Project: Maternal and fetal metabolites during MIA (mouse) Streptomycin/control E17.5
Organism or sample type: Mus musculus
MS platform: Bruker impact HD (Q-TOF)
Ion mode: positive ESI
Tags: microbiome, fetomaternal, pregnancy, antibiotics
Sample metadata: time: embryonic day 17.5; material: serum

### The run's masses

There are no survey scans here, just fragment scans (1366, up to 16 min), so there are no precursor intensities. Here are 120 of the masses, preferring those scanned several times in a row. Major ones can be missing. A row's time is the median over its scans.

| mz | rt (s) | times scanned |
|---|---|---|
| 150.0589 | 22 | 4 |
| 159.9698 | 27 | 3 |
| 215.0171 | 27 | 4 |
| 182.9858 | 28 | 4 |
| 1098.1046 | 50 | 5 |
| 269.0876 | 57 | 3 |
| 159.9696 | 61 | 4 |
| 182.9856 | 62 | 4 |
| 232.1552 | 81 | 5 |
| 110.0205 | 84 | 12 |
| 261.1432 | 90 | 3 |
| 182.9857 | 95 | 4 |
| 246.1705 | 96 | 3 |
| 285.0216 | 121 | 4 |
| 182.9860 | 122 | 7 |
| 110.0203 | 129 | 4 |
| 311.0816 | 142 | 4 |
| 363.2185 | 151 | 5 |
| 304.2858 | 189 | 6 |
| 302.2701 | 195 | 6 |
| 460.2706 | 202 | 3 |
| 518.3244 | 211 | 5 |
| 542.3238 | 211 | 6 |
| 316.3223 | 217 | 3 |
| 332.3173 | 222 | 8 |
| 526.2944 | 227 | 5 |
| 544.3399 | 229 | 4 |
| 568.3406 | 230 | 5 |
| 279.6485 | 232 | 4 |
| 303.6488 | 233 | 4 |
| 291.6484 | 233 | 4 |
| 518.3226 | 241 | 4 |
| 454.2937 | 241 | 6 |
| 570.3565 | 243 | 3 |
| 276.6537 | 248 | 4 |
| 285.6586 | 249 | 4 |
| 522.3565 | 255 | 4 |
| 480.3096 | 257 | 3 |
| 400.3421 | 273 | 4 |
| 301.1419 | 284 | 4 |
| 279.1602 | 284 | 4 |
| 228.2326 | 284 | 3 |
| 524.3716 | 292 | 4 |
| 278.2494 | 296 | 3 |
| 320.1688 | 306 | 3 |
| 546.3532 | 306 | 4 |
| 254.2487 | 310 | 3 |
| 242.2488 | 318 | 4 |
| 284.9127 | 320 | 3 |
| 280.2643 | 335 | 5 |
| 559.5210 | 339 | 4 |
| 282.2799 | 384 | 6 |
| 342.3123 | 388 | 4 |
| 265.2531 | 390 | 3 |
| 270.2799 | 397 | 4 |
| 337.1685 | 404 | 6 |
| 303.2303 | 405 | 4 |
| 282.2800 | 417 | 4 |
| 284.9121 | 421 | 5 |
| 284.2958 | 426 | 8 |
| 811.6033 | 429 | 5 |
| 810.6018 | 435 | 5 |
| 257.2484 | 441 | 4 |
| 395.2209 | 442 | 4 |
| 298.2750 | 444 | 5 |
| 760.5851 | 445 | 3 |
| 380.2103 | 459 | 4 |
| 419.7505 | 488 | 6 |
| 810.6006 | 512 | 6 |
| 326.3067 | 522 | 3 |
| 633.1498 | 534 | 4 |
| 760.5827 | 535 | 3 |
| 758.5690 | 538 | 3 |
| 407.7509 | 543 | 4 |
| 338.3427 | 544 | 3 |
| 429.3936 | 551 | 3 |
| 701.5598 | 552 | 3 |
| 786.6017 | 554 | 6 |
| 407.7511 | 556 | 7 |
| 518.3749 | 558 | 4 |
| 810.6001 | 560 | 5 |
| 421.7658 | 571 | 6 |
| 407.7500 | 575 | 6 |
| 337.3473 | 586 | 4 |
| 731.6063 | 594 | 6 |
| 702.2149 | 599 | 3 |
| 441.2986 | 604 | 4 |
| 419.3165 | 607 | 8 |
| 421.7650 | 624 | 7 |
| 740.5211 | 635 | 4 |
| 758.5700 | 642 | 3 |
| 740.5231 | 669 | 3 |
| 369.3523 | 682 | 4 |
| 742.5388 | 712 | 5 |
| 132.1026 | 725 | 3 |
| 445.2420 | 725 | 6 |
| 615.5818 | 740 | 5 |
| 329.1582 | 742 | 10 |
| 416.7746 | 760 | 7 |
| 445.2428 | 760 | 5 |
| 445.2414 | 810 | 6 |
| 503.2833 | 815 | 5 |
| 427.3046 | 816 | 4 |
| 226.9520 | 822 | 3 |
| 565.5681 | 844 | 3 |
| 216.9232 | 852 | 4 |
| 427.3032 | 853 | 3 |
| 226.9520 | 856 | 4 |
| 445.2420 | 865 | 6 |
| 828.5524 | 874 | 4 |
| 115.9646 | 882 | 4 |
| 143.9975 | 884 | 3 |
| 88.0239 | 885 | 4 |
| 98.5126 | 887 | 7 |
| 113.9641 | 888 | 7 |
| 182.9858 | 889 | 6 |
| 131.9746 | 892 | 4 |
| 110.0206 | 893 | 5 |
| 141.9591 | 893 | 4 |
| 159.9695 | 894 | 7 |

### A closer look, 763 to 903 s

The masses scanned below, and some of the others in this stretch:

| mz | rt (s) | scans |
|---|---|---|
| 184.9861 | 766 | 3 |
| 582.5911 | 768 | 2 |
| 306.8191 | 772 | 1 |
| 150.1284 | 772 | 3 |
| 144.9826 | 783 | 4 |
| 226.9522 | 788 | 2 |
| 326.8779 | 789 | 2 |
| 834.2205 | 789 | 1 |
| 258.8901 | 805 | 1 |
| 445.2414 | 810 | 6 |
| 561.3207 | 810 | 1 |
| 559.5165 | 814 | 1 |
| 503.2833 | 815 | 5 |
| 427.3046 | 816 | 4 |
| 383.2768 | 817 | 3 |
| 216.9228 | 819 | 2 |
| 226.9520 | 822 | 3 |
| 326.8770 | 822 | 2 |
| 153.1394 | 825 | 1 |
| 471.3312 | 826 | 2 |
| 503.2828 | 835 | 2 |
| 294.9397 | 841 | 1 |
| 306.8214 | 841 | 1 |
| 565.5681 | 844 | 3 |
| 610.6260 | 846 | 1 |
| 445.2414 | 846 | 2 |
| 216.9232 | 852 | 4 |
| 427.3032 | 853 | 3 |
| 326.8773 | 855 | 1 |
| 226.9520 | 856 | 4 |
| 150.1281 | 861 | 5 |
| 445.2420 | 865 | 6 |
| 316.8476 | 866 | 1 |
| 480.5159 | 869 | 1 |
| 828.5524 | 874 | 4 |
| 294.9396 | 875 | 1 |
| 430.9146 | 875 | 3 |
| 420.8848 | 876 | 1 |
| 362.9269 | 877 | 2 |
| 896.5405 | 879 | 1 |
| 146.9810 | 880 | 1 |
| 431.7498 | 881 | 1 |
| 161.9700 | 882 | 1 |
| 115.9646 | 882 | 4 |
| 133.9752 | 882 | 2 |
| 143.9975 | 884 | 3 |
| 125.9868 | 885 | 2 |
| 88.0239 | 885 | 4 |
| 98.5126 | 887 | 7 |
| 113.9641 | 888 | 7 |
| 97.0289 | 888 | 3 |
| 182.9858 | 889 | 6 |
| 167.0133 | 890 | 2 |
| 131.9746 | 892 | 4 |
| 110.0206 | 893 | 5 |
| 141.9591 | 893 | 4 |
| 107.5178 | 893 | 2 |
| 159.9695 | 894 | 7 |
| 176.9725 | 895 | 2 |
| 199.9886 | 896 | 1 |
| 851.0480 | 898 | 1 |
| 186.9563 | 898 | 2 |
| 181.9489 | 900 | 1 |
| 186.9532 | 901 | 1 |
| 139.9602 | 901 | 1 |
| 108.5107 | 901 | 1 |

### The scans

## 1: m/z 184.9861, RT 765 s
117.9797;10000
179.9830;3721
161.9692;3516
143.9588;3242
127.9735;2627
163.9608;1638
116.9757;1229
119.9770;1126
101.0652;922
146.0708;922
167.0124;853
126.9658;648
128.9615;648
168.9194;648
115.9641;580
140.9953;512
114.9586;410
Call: Reads as inorganic or metal-containing ion.

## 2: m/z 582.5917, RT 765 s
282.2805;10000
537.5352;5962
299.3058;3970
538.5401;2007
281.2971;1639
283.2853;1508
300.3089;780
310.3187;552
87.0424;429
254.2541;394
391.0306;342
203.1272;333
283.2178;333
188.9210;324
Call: Likely N-[2-(hexadecanoylamino)ethyl]octadecanamide, CCCCCCCCCCCCCCCCCC(=O)NCCNC(=O)CCCCCCCCCCCCCCC or a close isomer (C36H72N2O2, [M+NH4]+).
Peaks:
281.2971 C18H37N2+
282.2805 C18H36NO+
299.3058 C18H39N2O+
537.5352 C34H69N2O2+ (C2H7N lost)

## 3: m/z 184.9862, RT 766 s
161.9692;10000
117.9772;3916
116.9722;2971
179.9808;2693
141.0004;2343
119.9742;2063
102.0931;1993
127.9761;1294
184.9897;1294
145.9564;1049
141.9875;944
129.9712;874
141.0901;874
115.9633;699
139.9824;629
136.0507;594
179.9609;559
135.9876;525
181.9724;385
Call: Reads as inorganic or metal-containing ion.

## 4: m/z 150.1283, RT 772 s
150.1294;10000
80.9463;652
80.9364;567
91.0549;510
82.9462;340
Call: Best ion formula, uncertain: C10H16N+.

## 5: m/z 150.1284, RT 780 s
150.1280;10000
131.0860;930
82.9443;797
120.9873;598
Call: Best ion formula, uncertain: C10H16N+. A better scan would help confirm this.

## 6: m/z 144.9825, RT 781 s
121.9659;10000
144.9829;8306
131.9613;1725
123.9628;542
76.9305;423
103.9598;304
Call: Reads as inorganic or metal-containing ion.

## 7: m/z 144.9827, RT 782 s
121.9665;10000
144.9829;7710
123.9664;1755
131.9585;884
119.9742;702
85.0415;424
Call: Reads as inorganic or metal-containing ion.

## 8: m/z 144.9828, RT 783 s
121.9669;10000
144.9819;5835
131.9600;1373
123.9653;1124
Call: Reads as inorganic or metal-containing ion.

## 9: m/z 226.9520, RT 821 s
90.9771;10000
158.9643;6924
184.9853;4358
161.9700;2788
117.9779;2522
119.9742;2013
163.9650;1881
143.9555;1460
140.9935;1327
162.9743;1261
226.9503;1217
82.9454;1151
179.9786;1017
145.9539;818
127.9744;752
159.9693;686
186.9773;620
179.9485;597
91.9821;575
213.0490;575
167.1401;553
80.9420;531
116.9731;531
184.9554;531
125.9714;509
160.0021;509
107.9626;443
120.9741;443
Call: Reads as salt cluster ion. A better scan would help confirm this.

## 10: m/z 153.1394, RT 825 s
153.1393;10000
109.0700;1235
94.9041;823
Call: Best ion formula, uncertain: C9H17N2+. A better scan would help confirm this.

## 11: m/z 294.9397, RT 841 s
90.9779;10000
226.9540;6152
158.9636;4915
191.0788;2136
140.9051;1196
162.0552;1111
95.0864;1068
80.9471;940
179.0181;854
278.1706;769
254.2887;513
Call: Reads as salt cluster ion.

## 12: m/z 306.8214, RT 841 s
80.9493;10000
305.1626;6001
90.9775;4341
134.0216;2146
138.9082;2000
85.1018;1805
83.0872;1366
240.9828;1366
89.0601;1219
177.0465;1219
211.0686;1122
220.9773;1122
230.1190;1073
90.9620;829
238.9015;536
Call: Reads as inorganic or metal-containing ion.

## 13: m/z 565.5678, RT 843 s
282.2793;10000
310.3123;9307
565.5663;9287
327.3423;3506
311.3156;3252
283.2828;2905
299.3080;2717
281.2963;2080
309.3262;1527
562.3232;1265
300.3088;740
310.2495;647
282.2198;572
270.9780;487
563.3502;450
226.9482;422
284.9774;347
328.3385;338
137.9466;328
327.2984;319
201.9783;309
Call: Likely N-[2-(hexadecanoylamino)ethyl]octadecanamide, CCCCCCCCCCCCCCCCCC(=O)NCCNC(=O)CCCCCCCCCCCCCCC or a close isomer (C36H72N2O2, [M+H]+). Likely class: Fatty Acyls. A better scan would help confirm this.
Peaks:
281.2963 C18H37N2+
282.2793 C18H36NO+
299.3080 C18H39N2O+
309.3262 C20H41N2+
310.3123 C20H40NO+
565.5663 C36H73N2O2+ (precursor)

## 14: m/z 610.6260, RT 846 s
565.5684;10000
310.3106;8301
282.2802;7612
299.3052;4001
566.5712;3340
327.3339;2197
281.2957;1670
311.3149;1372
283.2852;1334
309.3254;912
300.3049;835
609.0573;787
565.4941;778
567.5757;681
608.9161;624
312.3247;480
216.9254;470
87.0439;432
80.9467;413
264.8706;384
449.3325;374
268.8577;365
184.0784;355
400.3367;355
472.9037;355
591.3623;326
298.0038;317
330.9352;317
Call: Losses from the precursor: C2H7N to 565.5684. Formula candidates: C38H80N3O2+ 0.34. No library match.

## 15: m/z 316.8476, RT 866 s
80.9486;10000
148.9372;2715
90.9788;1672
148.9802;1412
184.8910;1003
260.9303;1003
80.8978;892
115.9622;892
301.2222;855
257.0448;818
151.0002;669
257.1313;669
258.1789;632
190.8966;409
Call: Reads as inorganic or metal-containing ion.

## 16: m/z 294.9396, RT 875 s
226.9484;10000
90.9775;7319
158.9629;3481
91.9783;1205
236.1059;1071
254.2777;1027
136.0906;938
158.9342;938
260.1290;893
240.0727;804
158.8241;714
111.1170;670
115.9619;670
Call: Reads as salt cluster ion.

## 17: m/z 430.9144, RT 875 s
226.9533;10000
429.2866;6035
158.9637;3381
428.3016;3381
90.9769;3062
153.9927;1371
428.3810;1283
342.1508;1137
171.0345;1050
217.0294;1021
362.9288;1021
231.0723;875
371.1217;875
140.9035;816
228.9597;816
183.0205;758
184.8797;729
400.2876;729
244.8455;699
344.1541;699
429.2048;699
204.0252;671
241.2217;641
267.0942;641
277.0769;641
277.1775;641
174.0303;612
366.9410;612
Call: Reads as salt cluster ion. A better scan would help confirm this.

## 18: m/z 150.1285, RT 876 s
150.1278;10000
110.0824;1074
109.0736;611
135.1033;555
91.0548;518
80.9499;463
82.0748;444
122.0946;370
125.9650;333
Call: Best ion formula, uncertain: C10H16N+.

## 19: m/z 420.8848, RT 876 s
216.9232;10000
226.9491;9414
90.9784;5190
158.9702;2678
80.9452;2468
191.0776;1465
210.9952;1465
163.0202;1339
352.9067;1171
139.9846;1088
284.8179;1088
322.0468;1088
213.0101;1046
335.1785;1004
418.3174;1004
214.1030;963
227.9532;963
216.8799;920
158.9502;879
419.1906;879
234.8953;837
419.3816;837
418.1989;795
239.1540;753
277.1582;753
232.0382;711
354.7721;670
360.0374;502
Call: Reads as inorganic or metal-containing ion. A better scan would help confirm this.

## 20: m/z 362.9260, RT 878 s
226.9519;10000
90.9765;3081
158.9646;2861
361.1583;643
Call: Reads as salt cluster ion.

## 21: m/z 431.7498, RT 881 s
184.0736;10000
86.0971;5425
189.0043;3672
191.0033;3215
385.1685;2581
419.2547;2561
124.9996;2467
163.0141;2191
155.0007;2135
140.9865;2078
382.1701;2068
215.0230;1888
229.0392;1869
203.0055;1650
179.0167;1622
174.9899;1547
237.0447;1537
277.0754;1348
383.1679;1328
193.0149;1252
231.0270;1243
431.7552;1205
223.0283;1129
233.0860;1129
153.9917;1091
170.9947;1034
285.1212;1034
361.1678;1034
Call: No formula scored well. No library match.

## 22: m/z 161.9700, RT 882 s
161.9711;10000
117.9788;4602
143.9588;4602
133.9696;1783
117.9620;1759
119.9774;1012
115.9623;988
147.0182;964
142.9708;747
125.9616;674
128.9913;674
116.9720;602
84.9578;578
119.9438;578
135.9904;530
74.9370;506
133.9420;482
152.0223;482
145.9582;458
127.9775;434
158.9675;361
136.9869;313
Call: Reads as inorganic or metal-containing ion. A better scan would help confirm this.

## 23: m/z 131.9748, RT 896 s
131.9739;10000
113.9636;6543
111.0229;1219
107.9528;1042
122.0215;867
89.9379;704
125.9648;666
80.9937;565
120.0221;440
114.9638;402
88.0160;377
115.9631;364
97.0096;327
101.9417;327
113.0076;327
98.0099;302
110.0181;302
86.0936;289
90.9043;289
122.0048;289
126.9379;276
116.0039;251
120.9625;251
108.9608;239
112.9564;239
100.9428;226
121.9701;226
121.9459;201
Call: Reads as inorganic or metal-containing ion.

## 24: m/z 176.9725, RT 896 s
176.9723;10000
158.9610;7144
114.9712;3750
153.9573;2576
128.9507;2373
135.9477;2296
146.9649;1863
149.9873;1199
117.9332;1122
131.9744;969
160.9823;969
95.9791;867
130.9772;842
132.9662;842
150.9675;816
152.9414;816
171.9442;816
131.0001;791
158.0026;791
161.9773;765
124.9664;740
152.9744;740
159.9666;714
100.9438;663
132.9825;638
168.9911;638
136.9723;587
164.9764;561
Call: Best ion formula, uncertain: CH7O6P2+.

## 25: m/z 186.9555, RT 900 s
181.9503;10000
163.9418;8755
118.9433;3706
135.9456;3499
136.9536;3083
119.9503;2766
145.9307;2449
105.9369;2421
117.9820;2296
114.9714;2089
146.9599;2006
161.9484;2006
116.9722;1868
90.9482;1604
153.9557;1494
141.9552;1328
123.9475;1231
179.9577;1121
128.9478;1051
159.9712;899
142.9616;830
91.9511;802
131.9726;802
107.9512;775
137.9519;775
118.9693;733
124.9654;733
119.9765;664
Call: Reads as inorganic or metal-containing ion.

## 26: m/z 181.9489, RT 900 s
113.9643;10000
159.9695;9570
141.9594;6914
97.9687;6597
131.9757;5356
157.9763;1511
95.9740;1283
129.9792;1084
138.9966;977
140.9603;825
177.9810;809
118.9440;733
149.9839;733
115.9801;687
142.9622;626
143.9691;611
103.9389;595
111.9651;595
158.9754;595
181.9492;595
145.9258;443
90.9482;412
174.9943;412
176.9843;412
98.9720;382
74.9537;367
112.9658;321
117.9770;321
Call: Reads as inorganic or metal-containing ion.

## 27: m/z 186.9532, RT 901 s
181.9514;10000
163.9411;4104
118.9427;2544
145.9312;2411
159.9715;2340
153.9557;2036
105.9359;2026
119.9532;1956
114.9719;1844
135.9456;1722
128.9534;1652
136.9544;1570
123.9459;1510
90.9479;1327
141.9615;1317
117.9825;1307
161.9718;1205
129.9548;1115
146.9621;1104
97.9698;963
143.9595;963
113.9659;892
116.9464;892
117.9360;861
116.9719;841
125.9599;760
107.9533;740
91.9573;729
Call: Reads as inorganic or metal-containing ion. A better scan would help confirm this.

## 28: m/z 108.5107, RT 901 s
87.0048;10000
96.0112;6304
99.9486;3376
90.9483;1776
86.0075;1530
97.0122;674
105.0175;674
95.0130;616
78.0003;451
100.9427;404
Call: No formula scored well. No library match.

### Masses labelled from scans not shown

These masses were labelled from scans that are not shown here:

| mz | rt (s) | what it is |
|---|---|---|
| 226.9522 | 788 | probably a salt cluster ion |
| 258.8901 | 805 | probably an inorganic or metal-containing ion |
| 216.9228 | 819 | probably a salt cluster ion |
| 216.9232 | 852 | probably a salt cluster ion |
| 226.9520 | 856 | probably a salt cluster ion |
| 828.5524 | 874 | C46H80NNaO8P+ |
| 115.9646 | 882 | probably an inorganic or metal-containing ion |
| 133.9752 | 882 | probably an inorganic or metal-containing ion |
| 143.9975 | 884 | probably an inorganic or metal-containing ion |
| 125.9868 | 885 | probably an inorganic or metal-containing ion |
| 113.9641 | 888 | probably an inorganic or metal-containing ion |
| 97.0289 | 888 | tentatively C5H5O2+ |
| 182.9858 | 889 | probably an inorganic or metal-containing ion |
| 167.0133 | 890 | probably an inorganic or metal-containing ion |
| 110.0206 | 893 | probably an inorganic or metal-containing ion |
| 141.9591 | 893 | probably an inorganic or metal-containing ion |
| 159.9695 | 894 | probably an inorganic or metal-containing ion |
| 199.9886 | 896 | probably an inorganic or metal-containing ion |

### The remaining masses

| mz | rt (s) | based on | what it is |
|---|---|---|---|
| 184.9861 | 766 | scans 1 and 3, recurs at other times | probably an inorganic or metal-containing ion (perhaps background, or a peak's tail) |
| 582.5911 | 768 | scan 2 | likely N-[2-(hexadecanoylamino)ethyl]octadecanamide or an isomer, C36H72N2O2 [M+NH4]+, usually a lab contaminant |
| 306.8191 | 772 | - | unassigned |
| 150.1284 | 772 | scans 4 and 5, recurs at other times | tentatively C10H16N+ (perhaps background, or a peak's tail) |
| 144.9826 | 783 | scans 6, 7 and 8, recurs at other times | probably an inorganic or metal-containing ion (perhaps background, or a peak's tail) |
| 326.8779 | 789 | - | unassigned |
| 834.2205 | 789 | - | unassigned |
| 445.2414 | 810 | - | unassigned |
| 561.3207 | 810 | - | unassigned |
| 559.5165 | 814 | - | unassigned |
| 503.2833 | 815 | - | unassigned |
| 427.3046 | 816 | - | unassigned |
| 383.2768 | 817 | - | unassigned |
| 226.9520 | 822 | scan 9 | probably a salt cluster ion |
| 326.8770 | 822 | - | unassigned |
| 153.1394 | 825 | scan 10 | tentatively C9H17N2+ |
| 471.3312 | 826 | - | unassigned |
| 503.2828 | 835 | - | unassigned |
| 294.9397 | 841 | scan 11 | probably a salt cluster ion |
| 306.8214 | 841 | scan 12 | probably an inorganic or metal-containing ion |
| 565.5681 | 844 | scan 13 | likely N-[2-(hexadecanoylamino)ethyl]octadecanamide or an isomer, C36H72N2O2 [M+H]+, usually a lab contaminant |
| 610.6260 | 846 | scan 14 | unassigned |
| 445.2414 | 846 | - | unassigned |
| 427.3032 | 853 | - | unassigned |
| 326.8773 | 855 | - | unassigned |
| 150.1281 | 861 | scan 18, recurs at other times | tentatively C10H16N+ (perhaps background, or a peak's tail) |
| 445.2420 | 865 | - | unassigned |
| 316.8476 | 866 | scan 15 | probably an inorganic or metal-containing ion |
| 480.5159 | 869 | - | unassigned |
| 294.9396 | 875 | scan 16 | probably a salt cluster ion |
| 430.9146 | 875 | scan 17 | probably a salt cluster ion |
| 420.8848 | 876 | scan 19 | probably an inorganic or metal-containing ion |
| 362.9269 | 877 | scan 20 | probably a salt cluster ion |
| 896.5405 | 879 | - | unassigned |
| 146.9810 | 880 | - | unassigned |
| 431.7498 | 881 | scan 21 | unassigned |
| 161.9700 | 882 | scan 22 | probably an inorganic or metal-containing ion |
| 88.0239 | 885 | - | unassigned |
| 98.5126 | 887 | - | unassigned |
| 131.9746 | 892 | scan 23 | probably an inorganic or metal-containing ion |
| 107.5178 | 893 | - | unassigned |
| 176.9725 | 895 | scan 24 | tentatively CH7O6P2+ |
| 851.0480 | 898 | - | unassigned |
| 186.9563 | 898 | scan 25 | probably an inorganic or metal-containing ion |
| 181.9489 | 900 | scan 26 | probably an inorganic or metal-containing ion |
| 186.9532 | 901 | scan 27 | probably an inorganic or metal-containing ion |
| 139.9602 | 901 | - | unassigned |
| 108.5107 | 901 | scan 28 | unassigned |